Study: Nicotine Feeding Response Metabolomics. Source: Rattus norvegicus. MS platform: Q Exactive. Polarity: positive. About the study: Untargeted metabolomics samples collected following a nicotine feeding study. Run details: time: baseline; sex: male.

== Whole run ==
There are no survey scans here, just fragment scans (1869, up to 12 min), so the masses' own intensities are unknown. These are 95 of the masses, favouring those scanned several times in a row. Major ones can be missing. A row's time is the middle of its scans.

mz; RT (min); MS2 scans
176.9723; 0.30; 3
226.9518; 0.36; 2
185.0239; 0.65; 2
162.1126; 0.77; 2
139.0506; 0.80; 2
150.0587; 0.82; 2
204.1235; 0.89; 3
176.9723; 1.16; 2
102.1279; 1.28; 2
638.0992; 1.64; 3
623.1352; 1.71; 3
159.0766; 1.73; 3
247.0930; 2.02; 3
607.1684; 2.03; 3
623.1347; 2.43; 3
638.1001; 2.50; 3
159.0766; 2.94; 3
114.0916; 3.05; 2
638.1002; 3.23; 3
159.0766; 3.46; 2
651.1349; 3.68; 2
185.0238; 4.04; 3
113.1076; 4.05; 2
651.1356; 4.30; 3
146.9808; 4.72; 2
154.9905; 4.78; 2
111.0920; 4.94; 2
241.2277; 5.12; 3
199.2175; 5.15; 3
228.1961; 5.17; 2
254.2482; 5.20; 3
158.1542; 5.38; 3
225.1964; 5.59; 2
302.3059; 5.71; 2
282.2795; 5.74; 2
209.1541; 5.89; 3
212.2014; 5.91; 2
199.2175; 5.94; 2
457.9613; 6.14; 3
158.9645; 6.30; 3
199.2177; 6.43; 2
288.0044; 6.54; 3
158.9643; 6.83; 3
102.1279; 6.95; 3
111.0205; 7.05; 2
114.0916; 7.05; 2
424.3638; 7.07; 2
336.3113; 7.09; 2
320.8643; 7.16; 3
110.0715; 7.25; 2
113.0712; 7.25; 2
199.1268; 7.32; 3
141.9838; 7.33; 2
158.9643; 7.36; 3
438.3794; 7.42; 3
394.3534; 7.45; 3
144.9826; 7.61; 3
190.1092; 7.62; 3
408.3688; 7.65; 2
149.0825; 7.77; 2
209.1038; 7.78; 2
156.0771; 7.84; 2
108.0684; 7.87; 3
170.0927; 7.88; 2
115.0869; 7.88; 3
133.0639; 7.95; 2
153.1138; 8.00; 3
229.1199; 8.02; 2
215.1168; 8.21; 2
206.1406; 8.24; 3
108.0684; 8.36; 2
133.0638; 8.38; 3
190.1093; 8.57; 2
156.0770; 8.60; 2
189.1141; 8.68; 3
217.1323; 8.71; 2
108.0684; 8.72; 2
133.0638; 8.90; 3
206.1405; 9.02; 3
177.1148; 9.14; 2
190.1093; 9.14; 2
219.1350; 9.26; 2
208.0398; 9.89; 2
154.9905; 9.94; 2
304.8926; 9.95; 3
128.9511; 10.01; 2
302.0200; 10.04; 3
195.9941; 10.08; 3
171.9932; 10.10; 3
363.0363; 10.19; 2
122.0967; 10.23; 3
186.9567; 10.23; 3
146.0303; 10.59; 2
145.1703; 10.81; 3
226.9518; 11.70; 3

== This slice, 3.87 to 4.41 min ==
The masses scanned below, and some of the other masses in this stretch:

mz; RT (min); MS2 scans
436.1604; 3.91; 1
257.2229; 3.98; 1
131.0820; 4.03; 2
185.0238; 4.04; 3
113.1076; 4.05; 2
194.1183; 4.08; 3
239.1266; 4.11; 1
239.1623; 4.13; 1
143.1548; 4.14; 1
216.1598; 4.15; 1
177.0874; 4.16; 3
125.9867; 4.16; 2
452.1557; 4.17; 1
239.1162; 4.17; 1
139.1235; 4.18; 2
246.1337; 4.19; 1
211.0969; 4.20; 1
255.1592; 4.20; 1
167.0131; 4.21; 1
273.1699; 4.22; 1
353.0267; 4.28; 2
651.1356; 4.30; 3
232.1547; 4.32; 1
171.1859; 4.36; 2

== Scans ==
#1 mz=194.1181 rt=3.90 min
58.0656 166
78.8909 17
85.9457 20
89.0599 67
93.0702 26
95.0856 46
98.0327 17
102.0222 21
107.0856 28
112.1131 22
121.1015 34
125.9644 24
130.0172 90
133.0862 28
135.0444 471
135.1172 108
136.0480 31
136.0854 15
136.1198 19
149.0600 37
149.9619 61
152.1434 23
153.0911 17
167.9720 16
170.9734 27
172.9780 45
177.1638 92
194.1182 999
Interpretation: Ion formula probably C11H16NO2+. Estimated probability 0.83.
Peaks: m/z 58.0656 C3H8N+; m/z 93.0702 C7H9+; m/z 95.0856 C7H11+ loss of C4H5NO2; m/z 107.0856 C8H11+ loss of C3H5NO2; m/z 112.1131 C7H14N+ loss of C4H2O2; m/z 121.1015 C9H13+ loss of C2H3NO2; m/z 135.0444 C8H7O2+ loss of C3H9N; m/z 135.1172 C10H15+ loss of CHNO2; m/z 149.0600 C9H9O2+ loss of C2H7N; m/z 194.1182 C11H16NO2+ (precursor)

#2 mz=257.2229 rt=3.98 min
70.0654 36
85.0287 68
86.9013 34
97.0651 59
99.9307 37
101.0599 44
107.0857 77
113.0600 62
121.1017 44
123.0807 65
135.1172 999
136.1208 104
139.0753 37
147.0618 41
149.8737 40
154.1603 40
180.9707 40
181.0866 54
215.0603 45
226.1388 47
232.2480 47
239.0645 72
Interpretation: Tentative formulas, best first: C14H29N2O2+ 0.30. Small ions: 135.1172 C10H15+, 113.0600 C6H9O2+, 107.0857 C8H11+, 97.0651 C6H9O+, 85.0287 C4H5O2+.

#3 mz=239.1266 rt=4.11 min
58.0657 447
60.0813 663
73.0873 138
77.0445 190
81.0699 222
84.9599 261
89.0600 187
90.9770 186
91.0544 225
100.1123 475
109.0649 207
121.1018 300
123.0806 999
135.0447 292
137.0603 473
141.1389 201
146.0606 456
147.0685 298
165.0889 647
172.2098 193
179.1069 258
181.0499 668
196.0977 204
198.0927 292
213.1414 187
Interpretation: Small ions: 137.0603 C8H9O2+, 123.0806 C8H11O+, 121.1018 C9H13+, 109.0649 C7H9O+, 100.1123 C6H14N+, 91.0544 C7H7+, 89.0600 C4H9O2+, 81.0699 C6H9+, 60.0813 C3H10N+, 58.0657 C3H8N+.

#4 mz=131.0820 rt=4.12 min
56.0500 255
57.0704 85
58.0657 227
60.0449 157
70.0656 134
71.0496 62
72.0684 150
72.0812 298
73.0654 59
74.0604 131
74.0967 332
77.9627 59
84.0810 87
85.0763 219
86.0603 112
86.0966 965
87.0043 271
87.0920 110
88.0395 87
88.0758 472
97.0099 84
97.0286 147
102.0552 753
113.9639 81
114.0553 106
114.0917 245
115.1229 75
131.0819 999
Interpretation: Ion C5H11N2O2+, likely [M+H]+ of C5H10N2O2; structure open. Estimated probability 0.86.
Peaks: m/z 56.0500 C3H6N+ loss of C2H5NO2; m/z 57.0704 C4H9+ loss of CH2N2O2; m/z 58.0657 C3H8N+ loss of C2H3NO2; m/z 60.0449 C2H6NO+ loss of C3H5NO; m/z 70.0656 C4H8N+ loss of CH3NO2; m/z 71.0496 C4H7O+ loss of CH4N2O; m/z 72.0812 C4H10N+ loss of CHNO2; m/z 73.0654 C4H9O+ loss of CH2N2O; m/z 74.0604 C3H8NO+ loss of C2H3NO; m/z 85.0763 C4H9N2+ loss of CH2O2; m/z 86.0603 C4H8NO+ loss of CH3NO; m/z 87.0920 C4H11N2+ loss of CO2; m/z 88.0395 C3H6NO2+ loss of C2H5N; m/z 88.0758 C4H10NO+ loss of HNCO; m/z 102.0552 C4H8NO2+ loss of CH3N; m/z 114.0553 C5H8NO2+ loss of NH3; m/z 131.0819 C5H11N2O2+ (precursor)
Structure candidates for C5H10N2O2 [M+H]+, most likely first: 2-imidazolidin-1-ylacetic acid, O=C(O)CN1CCNC1 0.26; not listed 0.74

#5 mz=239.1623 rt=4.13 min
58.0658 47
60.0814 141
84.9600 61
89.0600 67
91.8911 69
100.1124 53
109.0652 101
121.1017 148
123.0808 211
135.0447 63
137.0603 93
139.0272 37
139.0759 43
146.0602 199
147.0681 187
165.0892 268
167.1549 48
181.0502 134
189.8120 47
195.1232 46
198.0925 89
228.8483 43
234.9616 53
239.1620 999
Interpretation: Small ions: 167.1549 C10H19N2+, 100.1124 C6H14N+, 89.0600 C4H9O2+, 60.0814 C3H10N+.

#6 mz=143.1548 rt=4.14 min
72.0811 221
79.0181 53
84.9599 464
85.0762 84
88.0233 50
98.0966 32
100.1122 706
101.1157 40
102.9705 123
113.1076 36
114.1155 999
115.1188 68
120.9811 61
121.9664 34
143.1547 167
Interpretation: Ion C8H19N2+, likely [M+H]+ of C8H18N2; structure open. Estimated probability 0.75.
Peaks: m/z 72.0811 C4H10N+ loss of C4H9N; m/z 85.0762 C4H9N2+ loss of C4H10; m/z 100.1122 C6H14N+ loss of C2H5N; m/z 143.1547 C8H19N2+ (precursor)

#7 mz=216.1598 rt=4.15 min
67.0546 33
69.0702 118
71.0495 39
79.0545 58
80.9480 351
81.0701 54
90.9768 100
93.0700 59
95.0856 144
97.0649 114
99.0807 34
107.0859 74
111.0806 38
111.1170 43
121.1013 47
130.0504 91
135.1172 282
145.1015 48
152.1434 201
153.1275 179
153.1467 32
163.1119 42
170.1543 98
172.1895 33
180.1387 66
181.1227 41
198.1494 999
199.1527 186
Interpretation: Ion C11H22NO3+, likely [M+H]+ of C11H21NO3; structure open. Estimated probability 0.86.
Peaks: m/z 69.0702 C5H9+; m/z 79.0545 C6H7+; m/z 81.0701 C6H9+; m/z 93.0700 C7H9+; m/z 95.0856 C7H11+; m/z 97.0649 C6H9O+; m/z 107.0859 C8H11+; m/z 111.1170 C8H15+; m/z 121.1013 C9H13+; m/z 130.0504 C5H8NO3+ loss of C6H14; m/z 135.1172 C10H15+; m/z 145.1015 C11H13+; m/z 152.1434 C10H18N+ loss of CH2O2 + H2O; m/z 153.1275 C10H17O+ loss of CH5NO2; m/z 163.1119 C11H15O+ loss of 2 H2O + NH3; m/z 170.1543 C10H20NO+ loss of CH2O2; m/z 180.1387 C11H18NO+ loss of 2 H2O; m/z 181.1227 C11H17O2+ loss of H2O + NH3; m/z 198.1494 C11H20NO2+ loss of H2O
Structure candidates for C11H21NO3 [M+H]+, most likely first: 11-amino-11-oxoundecanoic acid, NC(=O)CCCCCCCCCC(=O)O (in silico) 0.17; not listed 0.83

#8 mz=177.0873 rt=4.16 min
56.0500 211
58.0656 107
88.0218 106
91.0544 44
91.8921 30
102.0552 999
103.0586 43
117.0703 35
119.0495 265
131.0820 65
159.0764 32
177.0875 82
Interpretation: [M+H]+ of C6H12N2O4, probably Ethylenediaminediacetic acid, O=C(O)CNCCNCC(=O)O. Estimated probability 0.71. Class: Carboxylic acids and derivatives.
Peaks: m/z 56.0500 C3H6N+; m/z 58.0656 C3H8N+; m/z 102.0552 C4H8NO2+ from *CCNCC(=O)O; m/z 131.0820 C5H11N2O2+ loss of CH2O2; m/z 177.0875 C6H13N2O4+ (precursor)
Structure candidates for C6H12N2O4 [M+H]+, most likely first: Ethylenediaminediacetic acid, O=C(O)CNCCNCC(=O)O 0.71; 2-[2-aminoethyl(carboxymethyl)amino]acetic acid, NCCN(CC(=O)O)CC(=O)O 0.11; not listed 0.18

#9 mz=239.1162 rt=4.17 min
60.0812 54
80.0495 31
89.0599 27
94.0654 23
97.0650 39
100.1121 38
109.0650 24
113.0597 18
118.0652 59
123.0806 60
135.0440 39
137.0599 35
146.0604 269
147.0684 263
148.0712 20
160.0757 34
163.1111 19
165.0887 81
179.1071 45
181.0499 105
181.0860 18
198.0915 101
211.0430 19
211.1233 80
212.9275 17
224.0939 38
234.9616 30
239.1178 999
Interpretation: Small ions: 123.0806 C8H11O+, 118.0652 C8H8N+, 109.0650 C7H9O+, 100.1121 C6H14N+, 97.0650 C6H9O+, 94.0654 C6H8N+, 89.0599 C4H9O2+, 80.0495 C5H6N+, 60.0812 C3H10N+.

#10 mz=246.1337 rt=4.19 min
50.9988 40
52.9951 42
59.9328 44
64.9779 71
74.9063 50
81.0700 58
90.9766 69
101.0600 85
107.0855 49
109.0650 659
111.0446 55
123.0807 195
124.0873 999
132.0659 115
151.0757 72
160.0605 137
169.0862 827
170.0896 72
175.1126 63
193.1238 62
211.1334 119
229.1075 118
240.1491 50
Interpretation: Ion C11H20NO5+, likely [M+NH4]+ of C11H16O5; structure open. Estimated probability 0.97.
Peaks: m/z 81.0700 C6H9+; m/z 101.0600 C5H9O2+; m/z 107.0855 C8H11+; m/z 109.0650 C7H9O+; m/z 111.0446 C6H7O2+; m/z 123.0807 C8H11O+; m/z 151.0757 C9H11O2+; m/z 160.0605 C6H10NO4+ loss of C5H10O; m/z 169.0862 C9H13O3+ loss of C2H7NO2; m/z 229.1075 C11H17O5+ loss of NH3

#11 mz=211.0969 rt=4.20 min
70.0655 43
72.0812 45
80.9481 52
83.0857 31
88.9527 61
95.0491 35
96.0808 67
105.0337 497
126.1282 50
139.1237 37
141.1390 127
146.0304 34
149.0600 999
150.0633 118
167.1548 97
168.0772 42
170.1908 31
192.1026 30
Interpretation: Ion C11H15O4+, likely [M+H]+ of C11H14O4; structure open. This scan alone may not settle the call. Estimated probability 0.78.
Peaks: m/z 105.0337 C7H5O+; m/z 149.0600 C9H9O2+ loss of C2H6O2
Structure candidates for C11H14O4 [M+H]+, most likely first: 2-(2-Hydroxyethoxy)ethyl benzoate, O=C(OCCOCCO)c1ccccc1 0.34; 2-(methoxymethoxy)ethyl benzoate, COCOCCOC(=O)c1ccccc1 0.12; not listed 0.54

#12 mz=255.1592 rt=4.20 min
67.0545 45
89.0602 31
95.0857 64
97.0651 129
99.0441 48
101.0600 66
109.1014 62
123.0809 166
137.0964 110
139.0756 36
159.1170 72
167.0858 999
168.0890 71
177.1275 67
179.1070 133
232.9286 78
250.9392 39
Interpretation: Ion C14H23O4+, likely [M+H]+ of C14H22O4; structure open. Estimated probability 0.84.
Peaks: m/z 67.0545 C5H7+; m/z 95.0857 C7H11+; m/z 97.0651 C6H9O+; m/z 99.0441 C5H7O2+; m/z 101.0600 C5H9O2+; m/z 109.1014 C8H13+; m/z 123.0809 C8H11O+; m/z 137.0964 C9H13O+; m/z 159.1170 C12H15+; m/z 167.0858 C13H11+; m/z 177.1275 C12H17O+ loss of C2H6O3; m/z 179.1070 C11H15O2+ loss of C3H8O2

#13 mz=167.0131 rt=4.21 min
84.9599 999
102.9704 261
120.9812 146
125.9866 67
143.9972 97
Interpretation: Likely inorganic or metal-containing ion. Estimated probability 0.80.

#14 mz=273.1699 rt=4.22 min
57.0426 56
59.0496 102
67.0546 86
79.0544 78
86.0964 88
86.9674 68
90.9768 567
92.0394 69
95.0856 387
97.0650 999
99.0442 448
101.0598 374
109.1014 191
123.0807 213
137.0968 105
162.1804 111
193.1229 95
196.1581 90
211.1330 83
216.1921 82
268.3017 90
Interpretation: Ion formula probably C14H25O5+. Estimated probability 0.79.
Peaks: m/z 59.0496 C3H7O+; m/z 67.0546 C5H7+; m/z 79.0544 C6H7+; m/z 95.0856 C7H11+; m/z 97.0650 C6H9O+; m/z 99.0442 C5H7O2+; m/z 101.0598 C5H9O2+; m/z 109.1014 C8H13+; m/z 123.0807 C8H11O+; m/z 137.0968 C9H13O+; m/z 193.1229 C12H17O2+; m/z 211.1330 C12H19O3+ loss of C2H6O2

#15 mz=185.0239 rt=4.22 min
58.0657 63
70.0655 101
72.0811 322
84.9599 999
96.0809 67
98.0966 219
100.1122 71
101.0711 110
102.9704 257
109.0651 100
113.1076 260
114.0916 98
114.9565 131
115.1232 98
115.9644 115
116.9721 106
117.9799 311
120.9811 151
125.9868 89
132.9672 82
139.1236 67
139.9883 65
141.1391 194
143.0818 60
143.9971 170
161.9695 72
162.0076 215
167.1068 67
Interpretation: Likely inorganic or metal-containing ion. This scan alone may not settle the call. Estimated probability 0.78.

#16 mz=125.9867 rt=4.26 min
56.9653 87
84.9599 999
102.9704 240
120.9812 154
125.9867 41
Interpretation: Likely calcium adduct ion: CaC3H4NO2+. Estimated probability 0.65.

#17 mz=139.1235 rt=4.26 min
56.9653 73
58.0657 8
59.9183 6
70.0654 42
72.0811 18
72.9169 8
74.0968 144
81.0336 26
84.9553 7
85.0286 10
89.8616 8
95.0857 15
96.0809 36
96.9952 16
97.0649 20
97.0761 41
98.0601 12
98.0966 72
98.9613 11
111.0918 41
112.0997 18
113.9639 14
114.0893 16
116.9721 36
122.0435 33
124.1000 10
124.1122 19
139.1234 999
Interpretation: Ion formula probably C8H15N2+. The call may need more than this one scan. Estimated probability 0.73.
Peaks: m/z 58.0657 C3H8N+ loss of C5H7N; m/z 70.0654 C4H8N+ loss of C4H7N; m/z 72.0811 C4H10N+ loss of C4H5N; m/z 74.0968 C4H12N+ loss of C4H3N; m/z 95.0857 C7H11+ loss of CH4N2; m/z 96.0809 C6H10N+ loss of C2H5N; m/z 97.0761 C5H9N2+ loss of C3H6; m/z 98.0966 C6H12N+ loss of C2H3N; m/z 111.0918 C6H11N2+ loss of C2H4; m/z 139.1234 C8H15N2+ (precursor)

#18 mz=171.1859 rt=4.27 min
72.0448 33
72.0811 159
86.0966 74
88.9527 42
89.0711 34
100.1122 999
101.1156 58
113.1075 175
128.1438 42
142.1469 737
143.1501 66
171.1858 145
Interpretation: Ion C10H23N2+, likely [M+H]+ of C10H22N2; structure open. Estimated probability 0.88.
Peaks: m/z 72.0811 C4H10N+ loss of C6H13N; m/z 86.0966 C5H12N+ loss of C5H11N; m/z 100.1122 C6H14N+ loss of C4H9N; m/z 113.1075 C6H13N2+ loss of C4H10; m/z 128.1438 C8H18N+ loss of C2H5N; m/z 171.1858 C10H23N2+ (precursor)
Structure candidates for C10H22N2 [M+H]+, most likely first: N,N,N',N'-tetraethylethene-1,2-diamine, CCN(C=CN(CC)CC)CC 0.15; not listed 0.85

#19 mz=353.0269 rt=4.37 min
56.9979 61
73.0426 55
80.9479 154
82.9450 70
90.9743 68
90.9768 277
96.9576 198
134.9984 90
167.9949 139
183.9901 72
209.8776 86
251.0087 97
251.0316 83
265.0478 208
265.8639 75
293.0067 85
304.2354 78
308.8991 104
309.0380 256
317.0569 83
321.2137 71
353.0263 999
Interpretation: Likely inorganic or metal-containing ion. This scan alone may not settle the call. Estimated probability 0.78.

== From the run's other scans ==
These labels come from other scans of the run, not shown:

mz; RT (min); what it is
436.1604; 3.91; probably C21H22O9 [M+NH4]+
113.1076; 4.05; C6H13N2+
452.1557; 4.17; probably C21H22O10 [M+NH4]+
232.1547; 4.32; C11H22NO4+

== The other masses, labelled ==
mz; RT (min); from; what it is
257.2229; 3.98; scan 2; not assigned
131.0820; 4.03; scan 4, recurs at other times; probably C5H10N2O2 [M+H]+ (perhaps background, or a peak's tail)
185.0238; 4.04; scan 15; probably an inorganic or metal-containing ion
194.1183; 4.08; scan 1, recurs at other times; tentatively C11H16NO2+ (perhaps background, or a peak's tail)
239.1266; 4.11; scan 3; not assigned
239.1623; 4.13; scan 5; not assigned
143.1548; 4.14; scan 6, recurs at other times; probably C8H18N2 [M+H]+ (perhaps background, or a peak's tail)
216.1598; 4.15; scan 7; probably C11H21NO3 [M+H]+
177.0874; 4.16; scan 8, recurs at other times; likely Ethylenediaminediacetic acid, C6H12N2O4 [M+H]+ (perhaps background, or a peak's tail)
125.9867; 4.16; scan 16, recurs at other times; probably a calcium adduct ion (perhaps background, or a peak's tail)
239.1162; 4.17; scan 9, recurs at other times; not assigned (perhaps background, or a peak's tail)
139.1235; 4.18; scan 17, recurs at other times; tentatively C8H15N2+ (perhaps background, or a peak's tail)
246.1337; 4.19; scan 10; probably C11H16O5 [M+NH4]+
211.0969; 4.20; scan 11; probably C11H14O4 [M+H]+
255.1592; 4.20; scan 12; probably C14H22O4 [M+H]+
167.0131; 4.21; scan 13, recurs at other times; probably an inorganic or metal-containing ion (perhaps background, or a peak's tail)
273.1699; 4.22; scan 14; tentatively C14H25O5+
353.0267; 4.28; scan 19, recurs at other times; probably an inorganic or metal-containing ion (perhaps background, or a peak's tail)
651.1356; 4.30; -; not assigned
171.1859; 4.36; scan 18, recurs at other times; probably C10H22N2 [M+H]+ (perhaps background, or a peak's tail)